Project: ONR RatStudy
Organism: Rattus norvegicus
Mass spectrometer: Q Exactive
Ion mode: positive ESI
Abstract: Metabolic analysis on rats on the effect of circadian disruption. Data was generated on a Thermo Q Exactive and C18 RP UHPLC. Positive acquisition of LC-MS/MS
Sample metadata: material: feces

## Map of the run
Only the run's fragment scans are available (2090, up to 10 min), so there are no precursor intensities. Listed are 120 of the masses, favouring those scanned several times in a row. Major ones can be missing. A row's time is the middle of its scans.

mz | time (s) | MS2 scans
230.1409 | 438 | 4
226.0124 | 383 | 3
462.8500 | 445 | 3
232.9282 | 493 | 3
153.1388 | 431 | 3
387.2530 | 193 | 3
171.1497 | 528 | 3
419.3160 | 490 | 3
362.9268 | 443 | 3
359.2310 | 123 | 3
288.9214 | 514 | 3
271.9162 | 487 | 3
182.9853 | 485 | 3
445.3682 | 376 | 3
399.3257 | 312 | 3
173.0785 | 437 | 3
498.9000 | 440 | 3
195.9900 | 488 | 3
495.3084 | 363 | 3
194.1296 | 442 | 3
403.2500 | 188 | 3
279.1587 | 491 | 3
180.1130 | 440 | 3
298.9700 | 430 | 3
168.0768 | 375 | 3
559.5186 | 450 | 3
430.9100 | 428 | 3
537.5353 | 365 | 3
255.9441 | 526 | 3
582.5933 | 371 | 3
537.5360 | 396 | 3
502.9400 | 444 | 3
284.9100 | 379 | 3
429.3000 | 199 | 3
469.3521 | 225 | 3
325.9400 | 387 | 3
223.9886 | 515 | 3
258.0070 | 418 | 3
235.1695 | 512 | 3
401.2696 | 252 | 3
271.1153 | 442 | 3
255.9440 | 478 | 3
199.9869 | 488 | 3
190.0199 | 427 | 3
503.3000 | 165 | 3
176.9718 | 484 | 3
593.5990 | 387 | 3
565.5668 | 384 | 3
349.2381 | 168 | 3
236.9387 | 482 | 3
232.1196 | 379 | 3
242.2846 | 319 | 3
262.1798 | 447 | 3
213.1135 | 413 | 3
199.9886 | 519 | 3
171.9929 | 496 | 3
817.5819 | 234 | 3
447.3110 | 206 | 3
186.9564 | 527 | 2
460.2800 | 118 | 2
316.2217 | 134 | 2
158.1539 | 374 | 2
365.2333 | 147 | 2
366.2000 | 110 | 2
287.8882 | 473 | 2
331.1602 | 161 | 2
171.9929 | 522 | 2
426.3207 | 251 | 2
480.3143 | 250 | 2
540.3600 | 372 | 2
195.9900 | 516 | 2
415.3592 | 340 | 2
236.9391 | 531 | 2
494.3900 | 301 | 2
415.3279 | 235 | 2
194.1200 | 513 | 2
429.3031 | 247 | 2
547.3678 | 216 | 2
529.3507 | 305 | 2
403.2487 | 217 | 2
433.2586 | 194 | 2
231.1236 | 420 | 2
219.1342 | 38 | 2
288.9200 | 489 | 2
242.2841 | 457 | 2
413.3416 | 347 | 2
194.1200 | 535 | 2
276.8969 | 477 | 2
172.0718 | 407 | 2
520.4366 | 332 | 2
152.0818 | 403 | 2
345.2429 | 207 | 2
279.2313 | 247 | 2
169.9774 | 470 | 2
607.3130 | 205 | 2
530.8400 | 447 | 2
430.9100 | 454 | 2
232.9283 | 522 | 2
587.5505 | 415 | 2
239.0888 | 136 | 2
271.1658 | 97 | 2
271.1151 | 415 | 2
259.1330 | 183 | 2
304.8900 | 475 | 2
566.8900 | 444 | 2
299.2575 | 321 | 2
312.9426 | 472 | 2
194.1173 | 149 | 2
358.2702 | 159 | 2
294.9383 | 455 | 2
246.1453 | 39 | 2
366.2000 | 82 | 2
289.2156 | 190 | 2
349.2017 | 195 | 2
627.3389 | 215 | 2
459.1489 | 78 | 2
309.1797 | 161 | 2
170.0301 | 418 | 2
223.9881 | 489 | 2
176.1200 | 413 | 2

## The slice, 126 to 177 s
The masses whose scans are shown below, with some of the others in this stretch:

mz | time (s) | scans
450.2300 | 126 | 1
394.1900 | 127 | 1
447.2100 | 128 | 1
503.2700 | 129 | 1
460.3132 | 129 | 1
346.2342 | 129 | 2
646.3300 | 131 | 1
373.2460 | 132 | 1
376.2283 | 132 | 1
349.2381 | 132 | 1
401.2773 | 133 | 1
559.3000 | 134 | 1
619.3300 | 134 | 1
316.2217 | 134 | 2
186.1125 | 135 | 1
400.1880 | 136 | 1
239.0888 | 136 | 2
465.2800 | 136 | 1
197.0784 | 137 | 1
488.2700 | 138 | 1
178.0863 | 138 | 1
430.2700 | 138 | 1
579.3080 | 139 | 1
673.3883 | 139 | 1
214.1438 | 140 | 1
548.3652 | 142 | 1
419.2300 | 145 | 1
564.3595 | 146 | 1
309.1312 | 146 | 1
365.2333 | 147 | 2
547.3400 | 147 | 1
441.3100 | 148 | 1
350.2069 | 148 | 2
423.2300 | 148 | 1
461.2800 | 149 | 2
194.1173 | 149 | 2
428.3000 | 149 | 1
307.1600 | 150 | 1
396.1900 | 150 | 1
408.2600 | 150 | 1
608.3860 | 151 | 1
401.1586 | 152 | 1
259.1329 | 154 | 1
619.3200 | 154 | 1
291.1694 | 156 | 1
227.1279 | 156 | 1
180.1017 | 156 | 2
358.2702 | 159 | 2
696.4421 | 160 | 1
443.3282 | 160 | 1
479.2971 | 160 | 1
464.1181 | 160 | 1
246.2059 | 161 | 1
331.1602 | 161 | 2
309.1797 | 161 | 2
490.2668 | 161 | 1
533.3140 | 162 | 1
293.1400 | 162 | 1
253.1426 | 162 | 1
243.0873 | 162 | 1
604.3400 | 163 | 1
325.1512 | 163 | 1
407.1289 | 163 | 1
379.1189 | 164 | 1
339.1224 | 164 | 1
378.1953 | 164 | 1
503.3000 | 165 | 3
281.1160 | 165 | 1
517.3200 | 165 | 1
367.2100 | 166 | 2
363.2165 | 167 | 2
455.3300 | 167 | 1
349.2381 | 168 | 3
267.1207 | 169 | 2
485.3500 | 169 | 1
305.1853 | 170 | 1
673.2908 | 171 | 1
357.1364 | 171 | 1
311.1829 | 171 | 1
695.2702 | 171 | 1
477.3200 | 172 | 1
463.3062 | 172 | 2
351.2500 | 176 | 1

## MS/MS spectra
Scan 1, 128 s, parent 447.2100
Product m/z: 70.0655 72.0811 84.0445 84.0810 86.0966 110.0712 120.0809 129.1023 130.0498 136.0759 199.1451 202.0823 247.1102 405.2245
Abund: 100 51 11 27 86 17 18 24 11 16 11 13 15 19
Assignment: Small ions: 136.0759 C8H10NO+, 130.0498 C5H8NO3+, 120.0809 C8H10N+, 110.0712 C5H8N3+, 86.0966 C5H12N+, 84.0810 C5H10N+, 84.0445 C4H6NO+, 72.0811 C4H10N+, 70.0655 C4H8N+. Formula candidates: C21H32N2NaO7+, score 0.10; C19H27N8O5+, score 0.08. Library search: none.

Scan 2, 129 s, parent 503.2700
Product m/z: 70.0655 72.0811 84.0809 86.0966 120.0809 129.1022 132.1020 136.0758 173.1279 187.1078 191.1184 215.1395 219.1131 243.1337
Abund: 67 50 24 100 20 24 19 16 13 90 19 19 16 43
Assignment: Ion formula probably C22H39N4O9+.
Annotated peaks:
70.0655 = C4H8N+
72.0811 = C4H10N+
84.0809 = C5H10N+
86.0966 = C5H12N+
120.0809 = C8H10N+
129.1022 = C6H13N2O+
132.1020 = C6H14NO2+
136.0758 = C8H10NO+
173.1279 = C8H17N2O2+
187.1078 = C8H15N2O3+
191.1184 = C11H15N2O+
215.1395 = C10H19N2O3+
219.1131 = C12H15N2O2+
243.1337 = C11H19N2O4+

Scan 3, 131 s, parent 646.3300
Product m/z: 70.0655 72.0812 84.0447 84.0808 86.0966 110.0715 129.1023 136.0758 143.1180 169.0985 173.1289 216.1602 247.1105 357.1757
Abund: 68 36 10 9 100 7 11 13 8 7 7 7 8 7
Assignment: Small ions: 86.0966 C5H12N+, 84.0808 C5H10N+, 84.0447 C4H6NO+, 72.0812 C4H10N+, 70.0655 C4H8N+. No confident formula. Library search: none.

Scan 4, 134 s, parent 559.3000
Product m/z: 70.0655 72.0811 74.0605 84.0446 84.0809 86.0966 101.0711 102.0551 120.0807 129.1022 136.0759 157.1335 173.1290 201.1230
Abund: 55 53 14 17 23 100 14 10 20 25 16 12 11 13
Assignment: Small ions: 136.0759 C8H10NO+, 120.0807 C8H10N+, 102.0551 C4H8NO2+, 101.0711 C4H9N2O+, 86.0966 C5H12N+, 84.0809 C5H10N+, 84.0446 C4H6NO+, 74.0605 C3H8NO+, 72.0811 C4H10N+, 70.0655 C4H8N+. Formula candidates: C30H43N2O8+, score 0.09. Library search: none.

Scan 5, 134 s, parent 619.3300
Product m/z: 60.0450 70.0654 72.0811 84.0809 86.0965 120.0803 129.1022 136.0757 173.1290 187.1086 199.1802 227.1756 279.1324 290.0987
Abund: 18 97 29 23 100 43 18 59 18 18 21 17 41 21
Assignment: Small ions: 120.0803 C8H10N+, 86.0965 C5H12N+, 84.0809 C5H10N+, 72.0811 C4H10N+, 70.0654 C4H8N+, 60.0450 C2H6NO+. No confident formula. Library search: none.

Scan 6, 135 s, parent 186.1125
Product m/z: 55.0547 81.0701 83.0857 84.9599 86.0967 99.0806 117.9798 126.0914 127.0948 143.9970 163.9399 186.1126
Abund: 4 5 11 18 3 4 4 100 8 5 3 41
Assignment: Likely formula C9H15NO3 ([M+H]+, ion C9H16NO3+).
Annotated peaks:
81.0701 = C6H9+
83.0857 = C6H11+
126.0914 = C7H12NO+ (loss of C2H4O2)
186.1126 = C9H16NO3+ precursor

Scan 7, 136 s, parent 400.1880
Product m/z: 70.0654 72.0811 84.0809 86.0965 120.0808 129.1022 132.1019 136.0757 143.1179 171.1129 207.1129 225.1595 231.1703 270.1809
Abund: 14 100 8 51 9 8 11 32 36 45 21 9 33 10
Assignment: Small ions: 120.0808 C8H10N+, 86.0965 C5H12N+, 84.0809 C5H10N+, 72.0811 C4H10N+, 70.0654 C4H8N+. Formula candidates: C21H26N3O5+, score 0.14. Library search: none.

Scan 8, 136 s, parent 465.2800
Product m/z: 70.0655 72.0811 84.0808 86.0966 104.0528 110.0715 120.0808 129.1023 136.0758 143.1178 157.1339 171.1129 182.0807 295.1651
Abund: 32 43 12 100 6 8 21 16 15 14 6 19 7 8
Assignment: Small ions: 157.1339 C8H17N2O+, 120.0808 C8H10N+, 86.0966 C5H12N+, 84.0808 C5H10N+, 72.0811 C4H10N+, 70.0655 C4H8N+. No confident formula. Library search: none.

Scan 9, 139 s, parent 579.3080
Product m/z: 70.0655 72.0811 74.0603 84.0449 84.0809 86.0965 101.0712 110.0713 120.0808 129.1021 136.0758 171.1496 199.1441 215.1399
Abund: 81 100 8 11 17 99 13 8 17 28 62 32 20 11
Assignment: Likely formula C25H44N6O8 ([M+Na]+, ion C25H44N6NaO8+). Another ion of the same compound would help confirm this.
Annotated peaks:
70.0655 = C4H8N+
72.0811 = C4H10N+
74.0603 = C3H8NO+
84.0449 = C4H6NO+
84.0809 = C5H10N+
86.0965 = C5H12N+
101.0712 = C4H9N2O+
110.0713 = C5H8N3+
120.0808 = C8H10N+
129.1021 = C6H13N2O+
136.0758 = C8H10NO+
171.1496 = C9H19N2O+
199.1441 = C10H19N2O2+

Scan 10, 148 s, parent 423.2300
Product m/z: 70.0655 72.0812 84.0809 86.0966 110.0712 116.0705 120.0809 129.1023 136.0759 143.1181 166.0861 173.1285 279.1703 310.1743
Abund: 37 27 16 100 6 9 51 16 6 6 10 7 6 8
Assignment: Small ions: 143.1181 C7H15N2O+, 136.0759 C8H10NO+, 120.0809 C8H10N+, 116.0705 C5H10NO2+, 110.0712 C5H8N3+, 86.0966 C5H12N+, 84.0809 C5H10N+, 72.0812 C4H10N+, 70.0655 C4H8N+. Formula candidates: C22H35N2O4S+, score 0.13. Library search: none.

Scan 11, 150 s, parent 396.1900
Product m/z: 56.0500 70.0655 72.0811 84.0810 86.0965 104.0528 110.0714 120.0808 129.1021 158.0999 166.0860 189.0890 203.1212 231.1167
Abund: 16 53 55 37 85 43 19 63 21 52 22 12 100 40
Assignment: Small ions: 120.0808 C8H10N+, 86.0965 C5H12N+, 84.0810 C5H10N+, 72.0811 C4H10N+, 70.0655 C4H8N+, 56.0500 C3H6N+. No confident formula. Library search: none.

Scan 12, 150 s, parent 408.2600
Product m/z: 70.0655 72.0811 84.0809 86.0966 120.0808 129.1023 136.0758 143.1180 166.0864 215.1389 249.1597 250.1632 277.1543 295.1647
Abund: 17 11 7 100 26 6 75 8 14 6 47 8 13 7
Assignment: Small ions: 120.0808 C8H10N+, 86.0966 C5H12N+, 84.0809 C5H10N+, 72.0811 C4H10N+, 70.0655 C4H8N+. No confident formula. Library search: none.

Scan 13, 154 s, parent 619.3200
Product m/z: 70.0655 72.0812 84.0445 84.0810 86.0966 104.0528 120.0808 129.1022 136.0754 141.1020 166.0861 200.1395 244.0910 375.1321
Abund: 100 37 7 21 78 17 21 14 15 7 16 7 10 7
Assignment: Small ions: 120.0808 C8H10N+, 86.0966 C5H12N+, 84.0810 C5H10N+, 84.0445 C4H6NO+, 72.0812 C4H10N+, 70.0655 C4H8N+. No confident formula. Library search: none.

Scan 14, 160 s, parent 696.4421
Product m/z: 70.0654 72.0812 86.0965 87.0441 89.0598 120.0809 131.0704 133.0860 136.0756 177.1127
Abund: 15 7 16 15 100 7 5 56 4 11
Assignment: [M+NH4]+ of C30H62O16; best candidate, uncertain: HO-PEG15-OH, OCCOCCOCCOCCOCCOCCOCCOCCOCCOCCOCCOCCOCCOCCOCCO.
Ranked candidates for C30H62O16 [M+NH4]+:
HO-PEG15-OH, OCCOCCOCCOCCOCCOCCOCCOCCOCCOCCOCCOCCOCCOCCOCCO (0.69)
none of these (0.31)
Annotated peaks:
87.0441 = C4H7O2+
89.0598 = C4H9O2+
131.0704 = C6H11O3+
133.0860 = C6H13O3+
177.1127 = C8H17O4+

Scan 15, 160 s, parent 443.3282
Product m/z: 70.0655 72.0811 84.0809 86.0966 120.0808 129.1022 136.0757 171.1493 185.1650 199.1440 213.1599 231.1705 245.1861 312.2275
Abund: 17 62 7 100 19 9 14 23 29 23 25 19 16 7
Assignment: Small ions: 120.0808 C8H10N+, 86.0966 C5H12N+, 84.0809 C5H10N+, 72.0811 C4H10N+, 70.0655 C4H8N+. Formula candidates: C27H43N2O3+, score 0.29. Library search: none.

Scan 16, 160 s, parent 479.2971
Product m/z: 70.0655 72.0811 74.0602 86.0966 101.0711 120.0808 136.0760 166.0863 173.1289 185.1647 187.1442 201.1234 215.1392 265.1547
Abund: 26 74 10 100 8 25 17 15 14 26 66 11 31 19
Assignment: Ion formula probably C23H39N6O5+. This spectrum alone may not be enough to confirm it.
Annotated peaks:
70.0655 = C4H8N+
72.0811 = C4H10N+
74.0602 = C3H8NO+
86.0966 = C5H12N+
101.0711 = C4H9N2O+
120.0808 = C8H10N+
136.0760 = C8H10NO+
166.0863 = C9H12NO2+
173.1289 = C8H17N2O2+
185.1647 = C10H21N2O+
187.1442 = C9H19N2O2+
201.1234 = C9H17N2O3+
215.1392 = C10H19N2O3+
265.1547 = C14H21N2O3+

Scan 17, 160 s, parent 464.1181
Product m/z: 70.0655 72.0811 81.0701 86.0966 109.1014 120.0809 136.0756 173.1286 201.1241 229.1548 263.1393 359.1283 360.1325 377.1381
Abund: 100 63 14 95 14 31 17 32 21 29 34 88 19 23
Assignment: Small ions: 120.0809 C8H10N+, 109.1014 C8H13+, 86.0966 C5H12N+, 81.0701 C6H9+, 72.0811 C4H10N+, 70.0655 C4H8N+. No confident formula. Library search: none.

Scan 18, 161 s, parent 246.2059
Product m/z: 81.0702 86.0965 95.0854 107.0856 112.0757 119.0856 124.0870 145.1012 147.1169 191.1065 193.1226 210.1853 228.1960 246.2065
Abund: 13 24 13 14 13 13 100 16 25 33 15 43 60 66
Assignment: Likely formula C13H27NO3 ([M+H]+, ion C13H28NO3+).
Annotated peaks:
81.0702 = C6H9+
86.0965 = C5H12N+
95.0854 = C7H11+
107.0856 = C8H11+
112.0757 = C6H10NO+
119.0856 = C9H11+
147.1169 = C11H15+
210.1853 = C13H24NO+ (loss of 2 H2O)
228.1960 = C13H26NO2+ (loss of H2O)
246.2065 = C13H28NO3+ precursor

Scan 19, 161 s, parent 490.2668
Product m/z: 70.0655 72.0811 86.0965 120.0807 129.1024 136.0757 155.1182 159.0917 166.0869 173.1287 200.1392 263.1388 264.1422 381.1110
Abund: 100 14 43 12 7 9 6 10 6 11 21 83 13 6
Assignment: Likely formula C24H35N5O6 ([M+H]+, ion C24H36N5O6+). This scan alone may not settle the call.
Ranked candidates for C24H35N5O6 [M+H]+:
CCC(C)C(NC(=O)C(N)CC(N)=O)C(=O)N1CCCC1C(=O)NC(Cc1ccccc1)C(=O)O (in silico) (0.14)
none of these (0.86)
Annotated peaks:
70.0655 = C4H8N+
72.0811 = C4H10N+
86.0965 = C5H12N+
120.0807 = C8H10N+
129.1024 = C6H13N2O+
136.0757 = C8H10NO+
155.1182 = C8H15N2O+
159.0917 = C10H11N2+
166.0869 = C9H12NO2+
173.1287 = C8H17N2O2+
200.1392 = C9H18N3O2+
263.1388 = C14H19N2O3+

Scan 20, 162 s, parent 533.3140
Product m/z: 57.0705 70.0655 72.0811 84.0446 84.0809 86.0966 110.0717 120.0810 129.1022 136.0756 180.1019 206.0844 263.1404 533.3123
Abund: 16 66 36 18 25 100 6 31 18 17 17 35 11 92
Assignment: Small ions: 120.0810 C8H10N+, 86.0966 C5H12N+, 84.0809 C5H10N+, 84.0446 C4H6NO+, 72.0811 C4H10N+, 70.0655 C4H8N+, 57.0705 C4H9+. No confident formula. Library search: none.

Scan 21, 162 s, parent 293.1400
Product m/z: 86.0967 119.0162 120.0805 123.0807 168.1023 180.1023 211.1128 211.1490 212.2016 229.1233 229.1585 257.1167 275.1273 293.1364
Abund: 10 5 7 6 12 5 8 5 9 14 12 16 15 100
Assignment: Neutral losses: CH2O2 + H2O to 229.1233. Small ions: 123.0807 C8H11O+, 120.0805 C8H10N+, 86.0967 C5H12N+. No confident formula. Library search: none.

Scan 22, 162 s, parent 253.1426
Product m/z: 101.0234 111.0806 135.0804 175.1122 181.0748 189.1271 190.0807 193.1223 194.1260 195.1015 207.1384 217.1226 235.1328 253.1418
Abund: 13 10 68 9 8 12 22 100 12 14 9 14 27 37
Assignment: Likely formula C14H20O4 ([M+H]+, ion C14H21O4+).
Annotated peaks:
101.0234 = C4H5O3+
111.0806 = C7H11O+
135.0804 = C9H11O+
175.1122 = C12H15O+ (loss of C2H6O3)
189.1271 = C13H17O+ (loss of CH2O2 + H2O)
193.1223 = C12H17O2+ (loss of C2H4O2)
195.1015 = C11H15O3+ (loss of C3H6O)
207.1384 = C13H19O2+ (loss of CH2O2)
217.1226 = C14H17O2+ (loss of 2 H2O)
235.1328 = C14H19O3+ (loss of H2O)
253.1418 = C14H21O4+ precursor

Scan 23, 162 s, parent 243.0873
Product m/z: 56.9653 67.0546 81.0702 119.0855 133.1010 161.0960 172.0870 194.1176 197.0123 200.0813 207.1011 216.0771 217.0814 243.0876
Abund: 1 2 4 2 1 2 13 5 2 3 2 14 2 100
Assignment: Likely lumichrome, Cc1cc2nc3[nH]c(=O)[nH]c(=O)c3nc2cc1C (C12H10N4O2, [M+H]+). Likely class: Pteridines and derivatives.
Ranked candidates for C12H10N4O2 [M+H]+:
lumichrome, Cc1cc2nc3[nH]c(=O)[nH]c(=O)c3nc2cc1C (0.76)
8,9-dimethyl-1H-pyrimido[5,4-c]cinnoline-2,4-dione, Cc1cc2nnc3c(=O)[nH]c(=O)[nH]c3c2cc1C (0.05)
none of these (0.19)
Annotated peaks:
67.0546 = C5H7+
119.0855 = C9H11+
172.0870 = C10H10N3+ (loss of C2HNO2)
200.0813 = C11H10N3O+ (loss of HNCO)
216.0771 = C11H10N3O2+ (loss of HCN)
243.0876 = C12H11N4O2+ precursor

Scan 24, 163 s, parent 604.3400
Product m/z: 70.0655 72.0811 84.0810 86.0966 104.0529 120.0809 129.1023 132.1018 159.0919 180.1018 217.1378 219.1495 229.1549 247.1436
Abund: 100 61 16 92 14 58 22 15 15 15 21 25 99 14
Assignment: Small ions: 159.0919 C10H11N2+, 120.0809 C8H10N+, 86.0966 C5H12N+, 84.0810 C5H10N+, 72.0811 C4H10N+, 70.0655 C4H8N+. No confident formula. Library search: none.

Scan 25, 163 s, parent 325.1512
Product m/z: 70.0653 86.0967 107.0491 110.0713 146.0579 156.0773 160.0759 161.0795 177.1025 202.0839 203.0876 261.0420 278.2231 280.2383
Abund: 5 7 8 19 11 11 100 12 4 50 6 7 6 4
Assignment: Small ions: 110.0713 C5H8N3+, 86.0967 C5H12N+, 70.0653 C4H8N+. Formula candidates: C14H21N4O5+, score 0.08. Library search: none.

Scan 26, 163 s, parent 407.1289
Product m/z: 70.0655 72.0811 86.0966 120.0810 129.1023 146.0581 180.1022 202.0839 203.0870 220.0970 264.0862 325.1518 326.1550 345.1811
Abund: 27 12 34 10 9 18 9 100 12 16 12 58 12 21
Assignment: Small ions: 120.0810 C8H10N+, 86.0966 C5H12N+, 72.0811 C4H10N+, 70.0655 C4H8N+. No confident formula. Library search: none.

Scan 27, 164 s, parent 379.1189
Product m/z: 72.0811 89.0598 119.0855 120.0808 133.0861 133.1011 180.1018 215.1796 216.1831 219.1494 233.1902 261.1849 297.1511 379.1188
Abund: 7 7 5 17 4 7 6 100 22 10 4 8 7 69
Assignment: Small ions: 133.1011 C10H13+, 120.0808 C8H10N+, 119.0855 C9H11+, 89.0598 C4H9O2+, 72.0811 C4H10N+. No confident formula. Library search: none.

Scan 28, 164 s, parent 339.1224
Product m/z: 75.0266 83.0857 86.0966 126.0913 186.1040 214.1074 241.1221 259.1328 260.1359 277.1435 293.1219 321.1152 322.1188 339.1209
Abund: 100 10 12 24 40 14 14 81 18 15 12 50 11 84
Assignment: Small ions: 86.0966 C5H12N+, 83.0857 C6H11+. No confident formula. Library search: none.

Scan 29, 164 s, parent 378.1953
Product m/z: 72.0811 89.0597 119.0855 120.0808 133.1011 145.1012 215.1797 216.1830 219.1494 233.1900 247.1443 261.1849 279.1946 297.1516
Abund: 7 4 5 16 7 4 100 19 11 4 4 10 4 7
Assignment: Small ions: 133.1011 C10H13+, 120.0808 C8H10N+, 72.0811 C4H10N+. No confident formula. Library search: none.

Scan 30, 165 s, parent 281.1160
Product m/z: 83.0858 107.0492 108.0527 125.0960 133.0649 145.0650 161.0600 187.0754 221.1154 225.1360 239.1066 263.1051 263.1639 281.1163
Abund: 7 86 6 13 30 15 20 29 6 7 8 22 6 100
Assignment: Ion formula C18H17O3+; adduct and structure open.
Ranked candidates:
Enterolactone, O=C1OCC(Cc2cccc(O)c2)C1Cc1cccc(O)c1 as [M+H-H2O]+ (0.24)
O=CC(=Cc1ccc(O)cc1)CC=Cc1ccc(O)cc1 as [M+H]+ (0.09)
none of these (0.67)
Annotated peaks:
83.0858 = C6H11+
107.0492 = C7H7O+
133.0649 = C9H9O+
145.0650 = C10H9O+
161.0600 = C10H9O2+
187.0754 = C12H11O2+ (loss of C6H6O)
239.1066 = C16H15O2+ (loss of C2H2O)
281.1163 = C18H17O3+ precursor

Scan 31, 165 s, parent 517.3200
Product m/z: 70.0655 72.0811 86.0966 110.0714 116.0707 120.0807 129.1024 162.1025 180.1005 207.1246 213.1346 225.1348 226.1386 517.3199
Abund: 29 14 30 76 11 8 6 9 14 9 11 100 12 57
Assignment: Small ions: 162.1025 C9H12N3+, 129.1024 C6H13N2O+, 120.0807 C8H10N+, 116.0707 C5H10NO2+, 86.0966 C5H12N+, 72.0811 C4H10N+, 70.0655 C4H8N+. No confident formula. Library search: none.

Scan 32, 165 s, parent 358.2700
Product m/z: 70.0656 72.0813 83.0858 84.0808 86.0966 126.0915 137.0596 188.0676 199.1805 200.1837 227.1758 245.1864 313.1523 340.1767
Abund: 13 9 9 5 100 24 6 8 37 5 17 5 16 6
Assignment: Likely formula C18H35N3O4 ([M+H]+, ion C18H36N3O4+).
Ranked candidates for C18H35N3O4 [M+H]+:
Leu-leu-leu, CC(C)CC(N)C(=O)NC(CC(C)C)C(=O)NC(CC(C)C)C(=O)O (0.15)
Ile-Ile-Ile, CCC(C)C(N)C(=O)NC(C(=O)NC(C(=O)O)C(C)CC)C(C)CC (0.04)
none of these (0.81)
Annotated peaks:
70.0656 = C4H8N+
72.0813 = C4H10N+
83.0858 = C6H11+
84.0808 = C5H10N+
86.0966 = C5H12N+
126.0915 = C7H12NO+
137.0596 = C8H9O2+
188.0676 = C6H10N3O4+
199.1805 = C11H23N2O+
227.1758 = C12H23N2O2+
245.1864 = C12H25N2O3+

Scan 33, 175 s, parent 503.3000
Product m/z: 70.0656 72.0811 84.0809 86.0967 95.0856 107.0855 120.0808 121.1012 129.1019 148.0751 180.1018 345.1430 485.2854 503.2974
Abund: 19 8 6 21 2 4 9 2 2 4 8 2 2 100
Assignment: Small ions: 121.1012 C9H13+, 120.0808 C8H10N+, 107.0855 C8H11+, 95.0856 C7H11+, 86.0967 C5H12N+, 84.0809 C5H10N+, 72.0811 C4H10N+, 70.0656 C4H8N+. No confident formula. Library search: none.

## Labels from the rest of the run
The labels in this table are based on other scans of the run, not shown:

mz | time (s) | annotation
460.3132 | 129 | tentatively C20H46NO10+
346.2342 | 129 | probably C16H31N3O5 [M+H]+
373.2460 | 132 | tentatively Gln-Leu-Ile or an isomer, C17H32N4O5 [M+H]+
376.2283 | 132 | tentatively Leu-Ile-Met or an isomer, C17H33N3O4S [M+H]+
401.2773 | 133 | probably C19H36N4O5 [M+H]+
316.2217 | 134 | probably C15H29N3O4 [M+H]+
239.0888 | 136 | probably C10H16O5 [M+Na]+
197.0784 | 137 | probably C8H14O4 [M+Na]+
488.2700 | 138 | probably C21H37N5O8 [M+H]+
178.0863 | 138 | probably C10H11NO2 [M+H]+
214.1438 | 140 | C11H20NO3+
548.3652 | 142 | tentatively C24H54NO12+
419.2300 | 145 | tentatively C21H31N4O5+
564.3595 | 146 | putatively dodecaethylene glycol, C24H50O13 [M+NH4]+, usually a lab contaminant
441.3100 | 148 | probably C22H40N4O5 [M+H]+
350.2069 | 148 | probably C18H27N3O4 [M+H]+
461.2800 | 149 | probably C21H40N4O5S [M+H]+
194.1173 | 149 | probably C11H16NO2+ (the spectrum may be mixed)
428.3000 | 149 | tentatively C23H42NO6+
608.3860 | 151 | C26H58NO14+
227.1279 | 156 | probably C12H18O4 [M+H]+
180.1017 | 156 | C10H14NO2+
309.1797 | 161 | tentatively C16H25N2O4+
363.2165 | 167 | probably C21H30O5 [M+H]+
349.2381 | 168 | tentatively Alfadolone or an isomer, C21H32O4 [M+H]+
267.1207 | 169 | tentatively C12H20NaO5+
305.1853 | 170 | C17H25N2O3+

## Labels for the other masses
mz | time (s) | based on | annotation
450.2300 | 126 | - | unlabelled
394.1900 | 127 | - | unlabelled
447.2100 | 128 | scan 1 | unlabelled
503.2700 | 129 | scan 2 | tentatively C22H39N4O9+
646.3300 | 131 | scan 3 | unlabelled
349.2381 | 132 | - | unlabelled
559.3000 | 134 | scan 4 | unlabelled
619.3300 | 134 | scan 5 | unlabelled
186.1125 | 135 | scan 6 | probably C9H15NO3 [M+H]+
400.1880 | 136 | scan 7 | unlabelled
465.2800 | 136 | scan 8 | unlabelled
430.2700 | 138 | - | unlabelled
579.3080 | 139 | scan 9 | probably C25H44N6O8 [M+Na]+
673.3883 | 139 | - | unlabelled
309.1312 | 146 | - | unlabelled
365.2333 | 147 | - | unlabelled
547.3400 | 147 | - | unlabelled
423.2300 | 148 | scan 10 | unlabelled
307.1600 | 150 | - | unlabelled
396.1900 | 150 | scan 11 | unlabelled
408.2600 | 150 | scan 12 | unlabelled
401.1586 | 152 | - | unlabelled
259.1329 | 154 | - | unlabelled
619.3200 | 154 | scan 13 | unlabelled
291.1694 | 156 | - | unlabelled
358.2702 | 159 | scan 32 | probably C18H35N3O4 [M+H]+
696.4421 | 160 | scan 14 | tentatively HO-PEG15-OH, C30H62O16 [M+NH4]+, usually a lab contaminant
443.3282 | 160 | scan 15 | unlabelled
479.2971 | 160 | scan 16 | tentatively C23H39N6O5+
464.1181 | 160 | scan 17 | unlabelled
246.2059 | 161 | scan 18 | probably C13H27NO3 [M+H]+
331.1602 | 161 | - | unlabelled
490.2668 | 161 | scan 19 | probably C24H35N5O6 [M+H]+
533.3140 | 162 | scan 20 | unlabelled
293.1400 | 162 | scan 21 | unlabelled
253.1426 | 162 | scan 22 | probably C14H20O4 [M+H]+
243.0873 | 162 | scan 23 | likely lumichrome, C12H10N4O2 [M+H]+
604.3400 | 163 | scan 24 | unlabelled
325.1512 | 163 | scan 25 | unlabelled
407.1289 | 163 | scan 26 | unlabelled
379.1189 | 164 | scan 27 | unlabelled
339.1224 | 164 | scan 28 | unlabelled
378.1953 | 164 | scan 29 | unlabelled
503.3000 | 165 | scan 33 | unlabelled
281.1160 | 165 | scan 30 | C18H17O3+
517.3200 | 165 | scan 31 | unlabelled
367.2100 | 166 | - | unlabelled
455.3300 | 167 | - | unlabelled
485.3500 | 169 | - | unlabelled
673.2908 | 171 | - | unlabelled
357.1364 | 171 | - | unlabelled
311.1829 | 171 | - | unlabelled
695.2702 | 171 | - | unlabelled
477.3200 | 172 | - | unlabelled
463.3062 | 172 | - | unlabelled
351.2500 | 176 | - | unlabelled